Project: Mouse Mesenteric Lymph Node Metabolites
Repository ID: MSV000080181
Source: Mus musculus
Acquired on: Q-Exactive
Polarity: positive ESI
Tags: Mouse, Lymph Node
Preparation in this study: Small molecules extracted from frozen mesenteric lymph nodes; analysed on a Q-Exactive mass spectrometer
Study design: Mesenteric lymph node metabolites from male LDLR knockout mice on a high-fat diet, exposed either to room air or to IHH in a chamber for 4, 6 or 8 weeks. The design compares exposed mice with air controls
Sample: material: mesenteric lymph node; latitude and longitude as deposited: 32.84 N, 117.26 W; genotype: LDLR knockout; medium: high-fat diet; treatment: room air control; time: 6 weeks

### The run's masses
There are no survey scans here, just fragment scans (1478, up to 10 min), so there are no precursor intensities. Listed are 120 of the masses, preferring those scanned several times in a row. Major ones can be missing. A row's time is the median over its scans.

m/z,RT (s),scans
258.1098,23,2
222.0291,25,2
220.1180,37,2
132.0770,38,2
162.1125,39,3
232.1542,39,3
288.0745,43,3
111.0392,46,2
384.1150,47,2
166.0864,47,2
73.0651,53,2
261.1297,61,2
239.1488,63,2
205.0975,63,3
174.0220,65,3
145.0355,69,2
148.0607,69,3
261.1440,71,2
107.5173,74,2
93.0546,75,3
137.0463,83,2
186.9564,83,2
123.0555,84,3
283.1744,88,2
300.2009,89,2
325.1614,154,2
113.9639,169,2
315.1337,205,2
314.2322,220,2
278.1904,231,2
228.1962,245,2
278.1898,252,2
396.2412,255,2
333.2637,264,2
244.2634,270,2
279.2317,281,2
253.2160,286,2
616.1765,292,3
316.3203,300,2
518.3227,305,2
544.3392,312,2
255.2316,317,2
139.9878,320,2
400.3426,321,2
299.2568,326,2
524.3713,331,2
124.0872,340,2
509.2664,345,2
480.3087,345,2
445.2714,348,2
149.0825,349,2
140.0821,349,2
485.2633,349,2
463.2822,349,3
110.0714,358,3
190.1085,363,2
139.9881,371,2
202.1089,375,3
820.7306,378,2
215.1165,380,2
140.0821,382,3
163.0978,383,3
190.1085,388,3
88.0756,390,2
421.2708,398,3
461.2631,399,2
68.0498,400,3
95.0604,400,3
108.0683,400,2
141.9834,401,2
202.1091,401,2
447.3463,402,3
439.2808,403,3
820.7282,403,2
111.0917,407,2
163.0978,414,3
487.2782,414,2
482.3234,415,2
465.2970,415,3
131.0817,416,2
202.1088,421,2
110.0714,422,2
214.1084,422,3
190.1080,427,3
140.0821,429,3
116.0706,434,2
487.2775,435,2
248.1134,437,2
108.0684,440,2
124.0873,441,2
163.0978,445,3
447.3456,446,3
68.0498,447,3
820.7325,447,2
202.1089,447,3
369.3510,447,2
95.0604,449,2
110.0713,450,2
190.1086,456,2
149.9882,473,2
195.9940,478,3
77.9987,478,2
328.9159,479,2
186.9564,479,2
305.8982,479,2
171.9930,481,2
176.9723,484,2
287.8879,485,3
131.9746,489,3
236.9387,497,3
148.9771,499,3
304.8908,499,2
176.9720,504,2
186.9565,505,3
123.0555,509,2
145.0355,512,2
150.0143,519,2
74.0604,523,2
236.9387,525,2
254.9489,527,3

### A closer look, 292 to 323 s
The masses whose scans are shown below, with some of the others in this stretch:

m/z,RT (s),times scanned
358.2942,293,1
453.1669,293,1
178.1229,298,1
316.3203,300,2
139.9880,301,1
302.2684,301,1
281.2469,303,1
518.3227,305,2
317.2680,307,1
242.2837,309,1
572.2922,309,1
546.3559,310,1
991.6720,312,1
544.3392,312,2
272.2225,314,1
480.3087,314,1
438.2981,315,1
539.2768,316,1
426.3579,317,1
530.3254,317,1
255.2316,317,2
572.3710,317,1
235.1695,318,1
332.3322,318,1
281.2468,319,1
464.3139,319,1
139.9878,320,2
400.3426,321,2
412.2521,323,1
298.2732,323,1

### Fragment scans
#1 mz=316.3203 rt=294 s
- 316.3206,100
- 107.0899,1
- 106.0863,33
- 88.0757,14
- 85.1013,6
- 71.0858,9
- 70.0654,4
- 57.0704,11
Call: The ion is C19H42NO2+.
Peaks:
- m/z 57.0704 C4H9+
- m/z 71.0858 C5H11+
- m/z 85.1013 C6H13+
- m/z 316.3206 C19H42NO2+ precursor

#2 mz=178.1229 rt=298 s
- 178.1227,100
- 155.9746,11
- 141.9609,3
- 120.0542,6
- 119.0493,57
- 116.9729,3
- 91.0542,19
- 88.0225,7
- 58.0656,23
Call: The ion is C11H16NO+.
Peaks:
- m/z 58.0656 C3H8N+ (C8H8O lost)
- m/z 91.0542 C7H7+ (C4H9NO lost)
- m/z 119.0493 C8H7O+ (C3H9N lost)
- m/z 178.1227 C11H16NO+ precursor
Possible structures for C11H16NO [M]+ (probability):
- 0.34 (3-formylphenyl)methyl-trimethylazanium, C[N+](C)(C)Cc1cccc(C=O)c1
- 0.27 (2-formylphenyl)methyl-trimethylazanium, C[N+](C)(C)Cc1ccccc1C=O
- 0.16 trimethyl(phenacyl)azanium, C[N+](C)(C)CC(=O)c1ccccc1
- 0.04 (4-formylphenyl)methyl-trimethylazanium, C[N+](C)(C)Cc1ccc(C=O)cc1
- 0.19 other

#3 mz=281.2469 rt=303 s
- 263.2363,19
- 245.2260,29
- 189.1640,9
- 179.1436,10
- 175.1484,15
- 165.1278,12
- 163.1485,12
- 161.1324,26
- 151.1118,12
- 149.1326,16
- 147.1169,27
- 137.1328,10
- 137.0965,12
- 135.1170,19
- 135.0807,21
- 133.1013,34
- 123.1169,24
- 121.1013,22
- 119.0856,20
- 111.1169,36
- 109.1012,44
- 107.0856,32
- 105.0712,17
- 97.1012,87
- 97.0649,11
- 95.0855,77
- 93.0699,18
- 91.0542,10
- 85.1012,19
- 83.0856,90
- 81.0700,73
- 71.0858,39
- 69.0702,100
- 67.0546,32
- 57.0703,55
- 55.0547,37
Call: The ion is C18H33O2+. Likely class: Fatty Acyls.
Peaks:
- m/z 55.0547 C4H7+
- m/z 57.0703 C4H9+
- m/z 67.0546 C5H7+
- m/z 69.0702 C5H9+
- m/z 71.0858 C5H11+
- m/z 81.0700 C6H9+
- m/z 83.0856 C6H11+ (C12H22O2 lost)
- m/z 85.1012 C6H13+ (C12H20O2 lost)
- m/z 91.0542 C7H7+
- m/z 93.0699 C7H9+ (C11H24O2 lost)
- m/z 95.0855 C7H11+ (C11H22O2 lost)
- m/z 97.0649 C6H9O+ (C12H24O lost)
- m/z 97.1012 C7H13+ (C11H20O2 lost)
- m/z 107.0856 C8H11+ (C10H22O2 lost)
- m/z 109.1012 C8H13+ (C10H20O2 lost)
- m/z 111.1169 C8H15+ (C10H18O2 lost)
- m/z 119.0856 C9H11+
- m/z 121.1013 C9H13+ (C9H20O2 lost)
- m/z 123.1169 C9H15+ (C9H18O2 lost)
- m/z 133.1013 C10H13+
- m/z 135.0807 C9H11O+
- m/z 135.1170 C10H15+ (C8H18O2 lost)
- m/z 137.0965 C9H13O+ (C9H20O lost)
- m/z 137.1328 C10H17+ (C8H16O2 lost)
- m/z 147.1169 C11H15+
- m/z 149.1326 C11H17+ (C7H16O2 lost)
- m/z 151.1118 C10H15O+ (C8H18O lost)
- m/z 163.1485 C12H19+ (C6H14O2 lost)
- m/z 165.1278 C11H17O+ (C7H16O lost)
- m/z 179.1436 C12H19O+ (C6H14O lost)
- m/z 245.2260 C18H29+ (2 H2O lost)
- m/z 263.2363 C18H31O+ (H2O lost)

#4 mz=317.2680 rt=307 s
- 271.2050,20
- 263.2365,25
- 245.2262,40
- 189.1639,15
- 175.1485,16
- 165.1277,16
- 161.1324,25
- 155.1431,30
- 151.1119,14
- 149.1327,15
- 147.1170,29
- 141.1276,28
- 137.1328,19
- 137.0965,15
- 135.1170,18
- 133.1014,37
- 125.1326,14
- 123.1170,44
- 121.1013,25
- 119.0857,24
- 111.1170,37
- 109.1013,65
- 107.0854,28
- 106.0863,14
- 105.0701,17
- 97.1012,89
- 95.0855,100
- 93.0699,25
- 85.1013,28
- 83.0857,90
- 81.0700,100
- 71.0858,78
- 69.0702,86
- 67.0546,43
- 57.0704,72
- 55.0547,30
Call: [M+H]+ of C18H36O4; probably 9,10-Dihydroxystearic acid, CCCCCCCCC(O)C(O)CCCCCCCC(=O)O or a near isomer. Likely class: Fatty Acyls.
Peaks:
- m/z 55.0547 C4H7+
- m/z 57.0704 C4H9+
- m/z 67.0546 C5H7+
- m/z 69.0702 C5H9+
- m/z 71.0858 C5H11+
- m/z 81.0700 C6H9+
- m/z 83.0857 C6H11+
- m/z 85.1013 C6H13+
- m/z 93.0699 C7H9+
- m/z 95.0855 C7H11+
- m/z 97.1012 C7H13+
- m/z 105.0701 C8H9+
- m/z 107.0854 C8H11+
- m/z 109.1013 C8H13+
- m/z 111.1170 C8H15+
- m/z 119.0857 C9H11+
- m/z 121.1013 C9H13+
- m/z 123.1170 C9H15+
- m/z 125.1326 C9H17+ (C9H20O4 lost)
- m/z 133.1014 C10H13+
- m/z 135.1170 C10H15+
- m/z 137.0965 C9H13O+
- m/z 137.1328 C10H17+
- m/z 141.1276 C9H17O+ (C9H20O3 lost)
- m/z 147.1170 C11H15+
- m/z 149.1327 C11H17+
- m/z 151.1119 C10H15O+
- m/z 155.1431 C10H19O+ (C8H18O3 lost)
- m/z 161.1324 C12H17+
- m/z 165.1277 C11H17O+
- m/z 245.2262 C18H29+
- m/z 263.2365 C18H31O+ (3 H2O lost)

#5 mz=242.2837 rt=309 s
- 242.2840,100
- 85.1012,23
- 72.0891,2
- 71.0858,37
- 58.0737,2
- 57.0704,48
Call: The ion is C16H36N+. Likely class: Organonitrogen compounds.
Peaks:
- m/z 57.0704 C4H9+ (C12H27N lost)
- m/z 71.0858 C5H11+ (C11H25N lost)
- m/z 85.1012 C6H13+ (C10H23N lost)
- m/z 242.2840 C16H36N+ precursor

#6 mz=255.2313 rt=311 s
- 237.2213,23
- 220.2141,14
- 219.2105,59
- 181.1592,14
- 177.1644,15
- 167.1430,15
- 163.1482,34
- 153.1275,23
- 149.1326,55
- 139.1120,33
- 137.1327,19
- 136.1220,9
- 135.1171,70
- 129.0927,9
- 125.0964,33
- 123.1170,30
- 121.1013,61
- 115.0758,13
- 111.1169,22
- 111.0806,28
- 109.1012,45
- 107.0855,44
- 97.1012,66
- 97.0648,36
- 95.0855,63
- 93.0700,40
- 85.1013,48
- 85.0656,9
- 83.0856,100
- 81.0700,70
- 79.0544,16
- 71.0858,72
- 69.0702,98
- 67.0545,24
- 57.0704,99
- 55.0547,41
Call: The ion is C16H31O2+. Likely class: Fatty Acyls.
Peaks:
- m/z 55.0547 C4H7+
- m/z 57.0704 C4H9+ (C12H22O2 lost)
- m/z 67.0545 C5H7+ (C11H24O2 lost)
- m/z 69.0702 C5H9+ (C11H22O2 lost)
- m/z 71.0858 C5H11+ (C11H20O2 lost)
- m/z 79.0544 C6H7+
- m/z 81.0700 C6H9+ (C10H22O2 lost)
- m/z 83.0856 C6H11+ (C10H20O2 lost)
- m/z 85.0656 C5H9O+ (C11H22O lost)
- m/z 85.1013 C6H13+ (C10H18O2 lost)
- m/z 93.0700 C7H9+
- m/z 95.0855 C7H11+ (C9H20O2 lost)
- m/z 97.0648 C6H9O+ (C10H22O lost)
- m/z 97.1012 C7H13+ (C9H18O2 lost)
- m/z 107.0855 C8H11+
- m/z 109.1012 C8H13+ (C8H18O2 lost)
- m/z 111.0806 C7H11O+ (C9H20O lost)
- m/z 111.1169 C8H15+ (C8H16O2 lost)
- m/z 115.0758 C6H11O2+ (C10H20 lost)
- m/z 121.1013 C9H13+
- m/z 123.1170 C9H15+ (C7H16O2 lost)
- m/z 125.0964 C8H13O+ (C8H18O lost)
- m/z 135.1171 C10H15+
- m/z 137.1327 C10H17+ (C6H14O2 lost)
- m/z 139.1120 C9H15O+ (C7H16O lost)
- m/z 153.1275 C10H17O+ (C6H14O lost)
- m/z 167.1430 C11H19O+ (C5H12O lost)
- m/z 177.1644 C13H21+
- m/z 181.1592 C12H21O+ (C4H10O lost)
- m/z 219.2105 C16H27+ (2 H2O lost)
- m/z 237.2213 C16H29O+ (H2O lost)

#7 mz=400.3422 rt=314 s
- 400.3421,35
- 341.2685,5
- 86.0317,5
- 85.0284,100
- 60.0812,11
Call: The ion is C23H46NO4+. Likely class: Fatty Acyls.
Peaks:
- m/z 60.0812 C3H10N+
- m/z 85.0284 C4H5O2+
- m/z 341.2685 C20H37O4+ (C3H9N lost)
- m/z 400.3421 C23H46NO4+ precursor

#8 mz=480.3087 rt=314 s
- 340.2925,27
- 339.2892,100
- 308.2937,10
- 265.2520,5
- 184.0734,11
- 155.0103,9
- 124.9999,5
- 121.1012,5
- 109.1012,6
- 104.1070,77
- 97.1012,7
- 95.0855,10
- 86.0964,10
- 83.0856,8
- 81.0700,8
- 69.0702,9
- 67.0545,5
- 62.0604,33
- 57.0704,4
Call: The ion is C23H47NO7P+. Likely class: Glycerophospholipids.
Peaks:
- m/z 57.0704 C4H9+
- m/z 62.0604 C2H8NO+
- m/z 67.0545 C5H7+
- m/z 69.0702 C5H9+
- m/z 81.0700 C6H9+
- m/z 83.0856 C6H11+
- m/z 86.0964 C5H12N+
- m/z 95.0855 C7H11+
- m/z 97.1012 C7H13+
- m/z 104.1070 C5H14NO+
- m/z 109.1012 C8H13+
- m/z 121.1012 C9H13+
- m/z 124.9999 C2H6O4P+
- m/z 155.0103 C3H8O5P+
- m/z 184.0734 C5H15NO4P+
- m/z 265.2520 C18H33O+
- m/z 308.2937 C20H38NO+ (C3H9O6P lost)
- m/z 339.2892 C21H39O3+ (C2H8NO4P lost)

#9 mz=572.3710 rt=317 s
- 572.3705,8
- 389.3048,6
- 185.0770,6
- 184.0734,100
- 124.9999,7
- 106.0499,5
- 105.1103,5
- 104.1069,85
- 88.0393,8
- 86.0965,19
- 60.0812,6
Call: LPC 22:4, C30H54NO7P, [M+H]+; lysophosphatidylcholine by its class-specific fragments.
Peaks:
- m/z 60.0812 C3H10N+
- m/z 86.0965 C5H12N+
- m/z 88.0393 C3H6NO2+
- m/z 104.1069 C5H14NO+
- m/z 106.0499 C3H8NO3+
- m/z 124.9999 C2H6O4P+
- m/z 184.0734 C5H15NO4P+
- m/z 389.3048 C25H41O3+ (C5H14NO4P lost)
- m/z 572.3705 C30H55NO7P+ precursor

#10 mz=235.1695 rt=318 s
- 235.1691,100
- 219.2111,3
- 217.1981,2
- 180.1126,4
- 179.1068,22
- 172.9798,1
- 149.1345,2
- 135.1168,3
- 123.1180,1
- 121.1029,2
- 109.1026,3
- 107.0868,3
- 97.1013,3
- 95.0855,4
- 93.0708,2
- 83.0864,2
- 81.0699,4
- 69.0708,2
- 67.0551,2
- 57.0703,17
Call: Ion C15H23O2+, likely [M+H]+ of C15H22O2; structure open.
Peaks:
- m/z 57.0703 C4H9+ (C11H14O2 lost)
- m/z 67.0551 C5H7+ (C10H16O2 lost)
- m/z 69.0708 C5H9+ (C10H14O2 lost)
- m/z 81.0699 C6H9+ (C9H14O2 lost)
- m/z 83.0864 C6H11+ (C9H12O2 lost)
- m/z 93.0708 C7H9+ (C8H14O2 lost)
- m/z 95.0855 C7H11+ (C8H12O2 lost)
- m/z 97.1013 C7H13+ (C8H10O2 lost)
- m/z 123.1180 C9H15+ (C6H8O2 lost)
- m/z 135.1168 C10H15+ (C5H8O2 lost)
- m/z 179.1068 C11H15O2+ (C4H8 lost)
- m/z 235.1691 C15H23O2+ precursor
Possible structures for C15H22O2 [M+H]+ (probability):
- 0.22 3,5-Ditert-butyl-4-hydroxybenzaldehyde, CC(C)(C)c1cc(C=O)cc(C(C)(C)C)c1O
- 0.13 3,5-Di-tert-butylsalicylaldehyde, CC(C)(C)c1cc(C=O)c(O)c(C(C)(C)C)c1
- 0.04 3,5-Di-tert-butylbenzoic acid, CC(C)(C)c1cc(C(=O)O)cc(C(C)(C)C)c1
- 0.61 other

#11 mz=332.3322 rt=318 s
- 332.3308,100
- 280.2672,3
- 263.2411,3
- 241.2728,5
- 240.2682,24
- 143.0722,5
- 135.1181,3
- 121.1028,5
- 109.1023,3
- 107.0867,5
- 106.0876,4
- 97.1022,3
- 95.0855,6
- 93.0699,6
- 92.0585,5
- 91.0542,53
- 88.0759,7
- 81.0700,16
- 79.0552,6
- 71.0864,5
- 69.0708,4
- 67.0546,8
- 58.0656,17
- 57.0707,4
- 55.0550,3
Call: Benzyl-dimethyl-tetradecylammonium, CCCCCCCCCCCCCC[N+](C)(C)Cc1ccccc1 or a close isomer (C23H42N, [M]+). Likely class: Benzene and substituted derivatives.
Peaks:
- m/z 55.0550 C4H7+
- m/z 57.0707 C4H9+
- m/z 58.0656 C3H8N+
- m/z 67.0546 C5H7+
- m/z 69.0708 C5H9+
- m/z 71.0864 C5H11+
- m/z 79.0552 C6H7+
- m/z 81.0700 C6H9+
- m/z 91.0542 C7H7+
- m/z 93.0699 C7H9+
- m/z 95.0855 C7H11+
- m/z 97.1022 C7H13+
- m/z 109.1023 C8H13+
- m/z 240.2682 C16H34N+ (C7H8 lost)
- m/z 332.3308 C23H42N+ precursor

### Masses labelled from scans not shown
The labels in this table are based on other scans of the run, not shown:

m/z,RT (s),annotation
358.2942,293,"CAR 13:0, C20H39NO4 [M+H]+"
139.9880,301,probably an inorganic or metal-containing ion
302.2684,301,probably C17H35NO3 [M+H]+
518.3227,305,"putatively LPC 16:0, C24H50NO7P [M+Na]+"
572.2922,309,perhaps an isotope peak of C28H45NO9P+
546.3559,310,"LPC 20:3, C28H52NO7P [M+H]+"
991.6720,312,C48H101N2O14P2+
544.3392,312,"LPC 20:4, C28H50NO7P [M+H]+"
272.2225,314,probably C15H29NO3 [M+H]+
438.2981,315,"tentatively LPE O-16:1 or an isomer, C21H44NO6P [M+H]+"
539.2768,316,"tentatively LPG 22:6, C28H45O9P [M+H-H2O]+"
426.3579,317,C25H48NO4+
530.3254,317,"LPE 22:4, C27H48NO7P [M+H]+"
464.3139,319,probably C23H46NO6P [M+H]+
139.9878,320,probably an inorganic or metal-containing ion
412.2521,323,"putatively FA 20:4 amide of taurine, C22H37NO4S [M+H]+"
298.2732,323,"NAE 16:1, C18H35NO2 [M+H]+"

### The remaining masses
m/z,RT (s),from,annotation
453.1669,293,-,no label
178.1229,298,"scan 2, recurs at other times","C11H16NO+ (perhaps background, or a peak's tail)"
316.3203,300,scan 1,C19H42NO2+
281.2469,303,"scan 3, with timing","probably [M+H-2H2O]+ of the molecule that gives 317.2680 (likely 9,10-Dihydroxystearic acid or an isomer)"
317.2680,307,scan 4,"likely 9,10-Dihydroxystearic acid or an isomer, C18H36O4 [M+H]+"
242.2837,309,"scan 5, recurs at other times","C16H36N+ (perhaps background, or a peak's tail)"
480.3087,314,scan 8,C23H47NO7P+
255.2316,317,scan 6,C16H31O2+
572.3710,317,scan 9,"LPC 22:4, C30H54NO7P [M+H]+"
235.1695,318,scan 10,probably C15H22O2 [M+H]+
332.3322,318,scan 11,"Benzyl-dimethyl-tetradecylammonium or an isomer, C23H42N [M]+, usually a lab contaminant"
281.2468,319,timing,probably [M+H-NH3]+ of the molecule that gives 298.2732 (NAE 16:1)
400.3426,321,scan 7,C23H46NO4+

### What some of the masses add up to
- At 307 s, 2 masses probably come from one molecule, likely 9,10-Dihydroxystearic acid or an isomer (C18H36O4): 317.2680 [M+H]+ and 281.2469 [M+H-2H2O]+.
- At 323 s, 2 masses probably come from one molecule, NAE 16:1 (C18H35NO2): 298.2732 [M+H]+ and 281.2468 [M+H-NH3]+.